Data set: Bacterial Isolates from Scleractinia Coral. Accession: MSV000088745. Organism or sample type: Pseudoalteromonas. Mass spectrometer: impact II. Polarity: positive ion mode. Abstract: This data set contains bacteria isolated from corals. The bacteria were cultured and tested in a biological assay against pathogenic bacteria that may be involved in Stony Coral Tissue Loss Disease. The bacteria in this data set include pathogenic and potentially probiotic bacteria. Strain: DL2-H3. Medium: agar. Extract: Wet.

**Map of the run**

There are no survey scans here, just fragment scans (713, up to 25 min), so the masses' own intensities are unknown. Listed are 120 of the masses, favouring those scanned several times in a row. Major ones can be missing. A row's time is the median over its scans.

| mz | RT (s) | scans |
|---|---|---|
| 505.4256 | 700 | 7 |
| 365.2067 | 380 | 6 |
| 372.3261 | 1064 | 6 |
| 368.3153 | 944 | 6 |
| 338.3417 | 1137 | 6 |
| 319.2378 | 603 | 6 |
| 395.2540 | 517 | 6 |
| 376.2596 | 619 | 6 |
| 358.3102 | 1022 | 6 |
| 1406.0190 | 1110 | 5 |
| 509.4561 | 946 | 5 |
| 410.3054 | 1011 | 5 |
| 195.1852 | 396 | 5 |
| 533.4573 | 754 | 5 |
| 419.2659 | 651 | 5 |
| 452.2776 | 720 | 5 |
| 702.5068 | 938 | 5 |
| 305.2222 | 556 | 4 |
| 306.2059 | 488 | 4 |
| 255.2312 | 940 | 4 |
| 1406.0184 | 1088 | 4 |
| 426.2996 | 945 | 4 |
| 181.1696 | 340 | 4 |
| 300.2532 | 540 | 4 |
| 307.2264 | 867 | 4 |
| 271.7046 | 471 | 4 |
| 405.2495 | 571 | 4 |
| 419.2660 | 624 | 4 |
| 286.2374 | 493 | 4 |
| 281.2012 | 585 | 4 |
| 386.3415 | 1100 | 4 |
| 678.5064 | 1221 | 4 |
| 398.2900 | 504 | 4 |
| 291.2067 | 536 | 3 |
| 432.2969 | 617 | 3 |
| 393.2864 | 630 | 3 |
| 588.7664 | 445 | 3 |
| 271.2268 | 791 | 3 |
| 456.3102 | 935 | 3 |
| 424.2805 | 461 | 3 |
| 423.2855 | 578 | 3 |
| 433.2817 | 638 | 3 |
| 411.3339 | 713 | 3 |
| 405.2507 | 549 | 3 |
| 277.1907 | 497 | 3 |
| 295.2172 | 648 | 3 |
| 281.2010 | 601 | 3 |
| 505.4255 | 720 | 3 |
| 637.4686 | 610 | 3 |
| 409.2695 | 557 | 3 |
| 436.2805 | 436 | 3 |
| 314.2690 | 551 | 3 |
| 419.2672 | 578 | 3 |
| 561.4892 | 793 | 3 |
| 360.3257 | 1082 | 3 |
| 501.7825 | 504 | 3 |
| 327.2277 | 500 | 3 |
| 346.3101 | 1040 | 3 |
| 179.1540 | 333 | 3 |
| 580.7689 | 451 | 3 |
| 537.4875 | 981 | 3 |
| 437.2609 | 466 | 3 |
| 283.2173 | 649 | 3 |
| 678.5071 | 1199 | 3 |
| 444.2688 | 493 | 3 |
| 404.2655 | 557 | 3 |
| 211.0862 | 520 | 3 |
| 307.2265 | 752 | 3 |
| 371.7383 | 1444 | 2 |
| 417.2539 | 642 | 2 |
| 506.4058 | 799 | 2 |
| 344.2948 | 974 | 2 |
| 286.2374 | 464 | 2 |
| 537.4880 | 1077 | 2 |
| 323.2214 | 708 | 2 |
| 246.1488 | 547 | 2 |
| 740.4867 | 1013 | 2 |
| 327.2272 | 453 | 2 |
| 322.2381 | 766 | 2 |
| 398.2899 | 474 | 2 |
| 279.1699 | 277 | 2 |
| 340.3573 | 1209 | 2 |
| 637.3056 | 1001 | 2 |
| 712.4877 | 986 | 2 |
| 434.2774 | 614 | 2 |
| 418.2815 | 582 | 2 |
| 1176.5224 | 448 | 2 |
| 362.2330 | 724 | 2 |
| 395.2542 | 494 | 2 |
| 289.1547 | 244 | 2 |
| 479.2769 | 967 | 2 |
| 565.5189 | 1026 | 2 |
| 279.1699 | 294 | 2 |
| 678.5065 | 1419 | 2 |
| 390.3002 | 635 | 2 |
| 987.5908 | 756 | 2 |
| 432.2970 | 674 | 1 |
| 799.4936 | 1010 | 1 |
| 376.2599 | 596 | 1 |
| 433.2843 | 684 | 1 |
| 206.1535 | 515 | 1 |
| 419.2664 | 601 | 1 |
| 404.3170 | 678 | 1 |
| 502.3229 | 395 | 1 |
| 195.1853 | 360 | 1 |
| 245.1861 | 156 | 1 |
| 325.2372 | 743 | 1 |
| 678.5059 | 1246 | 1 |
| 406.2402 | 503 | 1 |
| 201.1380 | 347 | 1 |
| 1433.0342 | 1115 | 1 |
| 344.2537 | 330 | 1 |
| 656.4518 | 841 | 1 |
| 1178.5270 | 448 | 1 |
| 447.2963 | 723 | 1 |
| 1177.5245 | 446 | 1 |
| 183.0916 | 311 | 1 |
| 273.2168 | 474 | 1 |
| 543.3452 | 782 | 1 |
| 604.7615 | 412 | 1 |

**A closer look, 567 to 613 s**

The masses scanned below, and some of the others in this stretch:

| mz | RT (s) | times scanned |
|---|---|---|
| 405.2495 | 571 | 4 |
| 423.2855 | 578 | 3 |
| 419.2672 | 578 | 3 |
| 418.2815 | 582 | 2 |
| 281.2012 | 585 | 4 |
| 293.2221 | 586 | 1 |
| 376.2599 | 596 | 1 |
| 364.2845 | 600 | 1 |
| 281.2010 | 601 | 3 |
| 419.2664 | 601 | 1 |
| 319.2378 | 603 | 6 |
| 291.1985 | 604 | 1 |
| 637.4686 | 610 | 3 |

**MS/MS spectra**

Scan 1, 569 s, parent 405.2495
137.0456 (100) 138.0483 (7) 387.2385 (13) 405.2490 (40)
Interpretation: Likely formula C21H32N4O4 ([M+H]+, ion C21H33N4O4+).
Annotated peaks: 137.0456 C5H5N4O+; 387.2385 C21H31N4O3+ loss of H2O; 405.2490 precursor
Chance of each structure for C21H32N4O4 [M+H]+: O=C(O)CCCCCCCCCCCCCCC(=O)n1cnc2c(=O)[nH]cnc21 (in silico) 7%; CCCCCCC(C(=O)CCCCCCCC(=O)O)n1cnc2c(=O)[nH]cnc21 (in silico) 3%; something else 90%

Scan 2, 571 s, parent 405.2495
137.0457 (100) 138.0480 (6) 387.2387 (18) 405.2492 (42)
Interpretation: Likely formula C21H32N4O4 ([M+H]+, ion C21H33N4O4+).
Annotated peaks: 137.0457 C5H5N4O+; 387.2387 C21H31N4O3+ loss of H2O; 405.2492 precursor
Chance of each structure for C21H32N4O4 [M+H]+: O=C(O)CCCCCCCCCCCCCCC(=O)n1cnc2c(=O)[nH]cnc21 (in silico) 7%; CCCCCCC(C(=O)CCCCCCCC(=O)O)n1cnc2c(=O)[nH]cnc21 (in silico) 3%; something else 90%

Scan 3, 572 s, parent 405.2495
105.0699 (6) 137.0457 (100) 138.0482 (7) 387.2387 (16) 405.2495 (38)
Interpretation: Likely formula C21H32N4O4 ([M+H]+, ion C21H33N4O4+).
Annotated peaks: 105.0699 C8H9+; 137.0457 C5H5N4O+; 387.2387 C21H31N4O3+ loss of H2O; 405.2495 precursor
Chance of each structure for C21H32N4O4 [M+H]+: O=C(O)CCCCCCCCCCCCCCC(=O)n1cnc2c(=O)[nH]cnc21 (in silico) 7%; CCCCCCC(C(=O)CCCCCCCC(=O)O)n1cnc2c(=O)[nH]cnc21 (in silico) 3%; something else 90%

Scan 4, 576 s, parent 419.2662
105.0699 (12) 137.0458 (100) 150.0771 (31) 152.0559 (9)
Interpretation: By mass alone: 150.0771 C6H8N5+, 137.0458 C5H5N4O+, 105.0699 C8H9+. Formula: undetermined. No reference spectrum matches.

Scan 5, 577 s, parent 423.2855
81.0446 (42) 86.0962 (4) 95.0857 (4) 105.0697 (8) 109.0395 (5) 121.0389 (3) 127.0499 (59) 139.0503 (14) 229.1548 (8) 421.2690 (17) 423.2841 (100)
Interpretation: Candidate ion formulas, none certain: C23H39N2O5+ 0.89. The first would be C23H38N2O5 as [M+H]+. Under C23H39N2O5+: assigned ions: 229.1548 C11H21N2O3+, 139.0503 C6H7N2O2+, 127.0499 C5H7N2O2+, 121.0389 C6H5N2O+, 109.0395 C5H5N2O+, 105.0697 C8H9+, 95.0857 C7H11+, 86.0962 C5H12N+, 81.0446 C4H5N2+. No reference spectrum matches.

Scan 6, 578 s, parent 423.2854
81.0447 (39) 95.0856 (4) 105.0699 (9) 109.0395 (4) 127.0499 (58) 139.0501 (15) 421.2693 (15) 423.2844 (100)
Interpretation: Candidate ion formulas, none certain: C23H39N2O5+ 0.89. The first would be C23H38N2O5 as [M+H]+. Under C23H39N2O5+: assigned ions: 139.0501 C6H7N2O2+, 127.0499 C5H7N2O2+, 109.0395 C5H5N2O+, 105.0699 C8H9+, 95.0856 C7H11+, 81.0447 C4H5N2+. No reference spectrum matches.

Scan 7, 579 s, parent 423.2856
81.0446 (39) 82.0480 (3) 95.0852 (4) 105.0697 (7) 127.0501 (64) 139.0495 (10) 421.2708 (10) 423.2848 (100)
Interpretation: Candidate ion formulas, none certain: C23H39N2O5+ 0.76. The first would be C23H38N2O5 as [M+H]+. Under C23H39N2O5+: fragments: 139.0495 C6H7N2O2+, 127.0501 C5H7N2O2+, 105.0697 C8H9+, 95.0852 C7H11+, 81.0446 C4H5N2+. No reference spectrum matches.

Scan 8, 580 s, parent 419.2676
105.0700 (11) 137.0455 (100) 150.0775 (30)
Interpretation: By mass alone: 150.0775 C6H8N5+, 137.0455 C5H5N4O+, 105.0700 C8H9+. Formula: undetermined. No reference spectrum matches.

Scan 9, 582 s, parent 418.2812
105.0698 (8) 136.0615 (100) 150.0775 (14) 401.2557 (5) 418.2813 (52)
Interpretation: Candidate ion formulas, none certain: C22H36N5O3+ 0.90. The first would be C22H35N5O3 as [M+H]+. Under C22H36N5O3+: fragment formulas: 401.2557 C22H33N4O3+, 150.0775 C6H8N5+, 136.0615 C5H6N5+, 105.0698 C8H9+. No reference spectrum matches.

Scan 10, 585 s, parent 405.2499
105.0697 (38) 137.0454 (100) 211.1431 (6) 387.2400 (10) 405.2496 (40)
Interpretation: Ion formula probably C21H33N4O4+.
Annotated peaks: 105.0697 C8H9+; 137.0454 C5H5N4O+; 211.1431 C11H19N2O2+; 387.2400 C21H31N4O3+ loss of H2O; 405.2496 precursor

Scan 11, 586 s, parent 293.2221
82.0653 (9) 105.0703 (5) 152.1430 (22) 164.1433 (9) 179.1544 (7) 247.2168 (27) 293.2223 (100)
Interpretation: Composition C17H29N2O2+; not identified further.
Annotated peaks: 82.0653 C5H8N+; 105.0703 C8H9+; 152.1430 C10H18N+; 164.1433 C11H18N+; 179.1544 C11H19N2+; 247.2168 C16H27N2+ loss of CH2O2; 293.2223 precursor

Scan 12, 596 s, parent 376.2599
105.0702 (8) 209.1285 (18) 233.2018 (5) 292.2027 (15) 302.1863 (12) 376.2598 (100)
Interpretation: [M+H]+ of C21H33N3O3; best candidate, uncertain: CC(C)(C)C(=O)Nc1cc(NC(=O)C(C)(C)C)cc(NC(=O)C(C)(C)C)c1.
Annotated peaks: 105.0702 C8H9+; 209.1285 C11H17N2O2+; 233.2018 C15H25N2+; 292.2027 C16H26N3O2+ loss of C5H8O; 302.1863 C17H24N3O2+ loss of C4H10O; 376.2598 precursor
Chance of each structure for C21H33N3O3 [M+H]+: CC(C)(C)C(=O)Nc1cc(NC(=O)C(C)(C)C)cc(NC(=O)C(C)(C)C)c1 69%; something else 31%

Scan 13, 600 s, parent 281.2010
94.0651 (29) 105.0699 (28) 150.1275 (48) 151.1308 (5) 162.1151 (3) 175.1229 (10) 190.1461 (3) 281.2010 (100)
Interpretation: Likely formula C19H24N2 ([M+H]+, ion C19H25N2+).
Annotated peaks: 94.0651 C6H8N+; 105.0699 C8H9+; 150.1275 C10H16N+; 175.1229 C11H15N2+; 281.2010 precursor

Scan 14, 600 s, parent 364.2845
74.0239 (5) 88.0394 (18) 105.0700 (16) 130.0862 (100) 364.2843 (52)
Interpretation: Composition C22H38NO3+; not identified further.
Annotated peaks: 74.0239 C2H4NO2+; 88.0394 C3H6NO2+; 105.0700 C8H9+; 130.0862 C6H12NO2+; 364.2843 precursor

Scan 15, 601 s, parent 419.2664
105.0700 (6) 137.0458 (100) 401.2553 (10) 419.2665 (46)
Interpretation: Neutral losses: H2O to 401.2553. By mass alone: 137.0458 C5H5N4O+, 105.0700 C8H9+. Candidate ion formulas, none certain: C22H35N4O4+ 0.15. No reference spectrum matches.

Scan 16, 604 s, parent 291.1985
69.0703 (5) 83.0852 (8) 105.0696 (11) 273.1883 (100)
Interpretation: Ion formula probably C15H31O3S+.
Annotated peaks: 69.0703 C5H9+; 83.0852 C6H11+; 105.0696 C8H9+; 273.1883 C15H29O2S+ loss of H2O

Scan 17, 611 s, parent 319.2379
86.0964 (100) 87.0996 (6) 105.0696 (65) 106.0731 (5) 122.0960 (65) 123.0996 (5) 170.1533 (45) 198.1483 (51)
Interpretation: Composition C19H31N2O2+; not identified further.
Annotated peaks: 86.0964 C5H12N+; 105.0696 C8H9+; 122.0960 C8H12N+; 170.1533 C10H20NO+; 198.1483 C11H20NO2+

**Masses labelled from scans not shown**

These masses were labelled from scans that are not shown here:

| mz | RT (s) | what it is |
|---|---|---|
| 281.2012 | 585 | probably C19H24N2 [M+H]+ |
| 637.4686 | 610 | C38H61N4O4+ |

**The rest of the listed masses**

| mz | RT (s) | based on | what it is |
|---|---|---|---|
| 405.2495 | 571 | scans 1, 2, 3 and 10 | probably C21H32N4O4 [M+H]+ |
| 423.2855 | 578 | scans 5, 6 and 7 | unknown |
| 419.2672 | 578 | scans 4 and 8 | unknown |
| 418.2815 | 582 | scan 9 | unknown |
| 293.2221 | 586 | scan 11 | C17H29N2O2+ |
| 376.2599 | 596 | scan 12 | tentatively CC(C)(C)C(=O)Nc1cc(NC(=O)C(C)(C)C)cc(NC(=O)C(C)(C)C)c1, C21H33N3O3 [M+H]+, usually a lab contaminant |
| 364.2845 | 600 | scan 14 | C22H38NO3+ |
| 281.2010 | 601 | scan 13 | probably C19H24N2 [M+H]+ |
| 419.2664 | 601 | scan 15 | unknown |
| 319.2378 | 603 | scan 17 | C19H31N2O2+ |
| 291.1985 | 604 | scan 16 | tentatively C15H31O3S+ |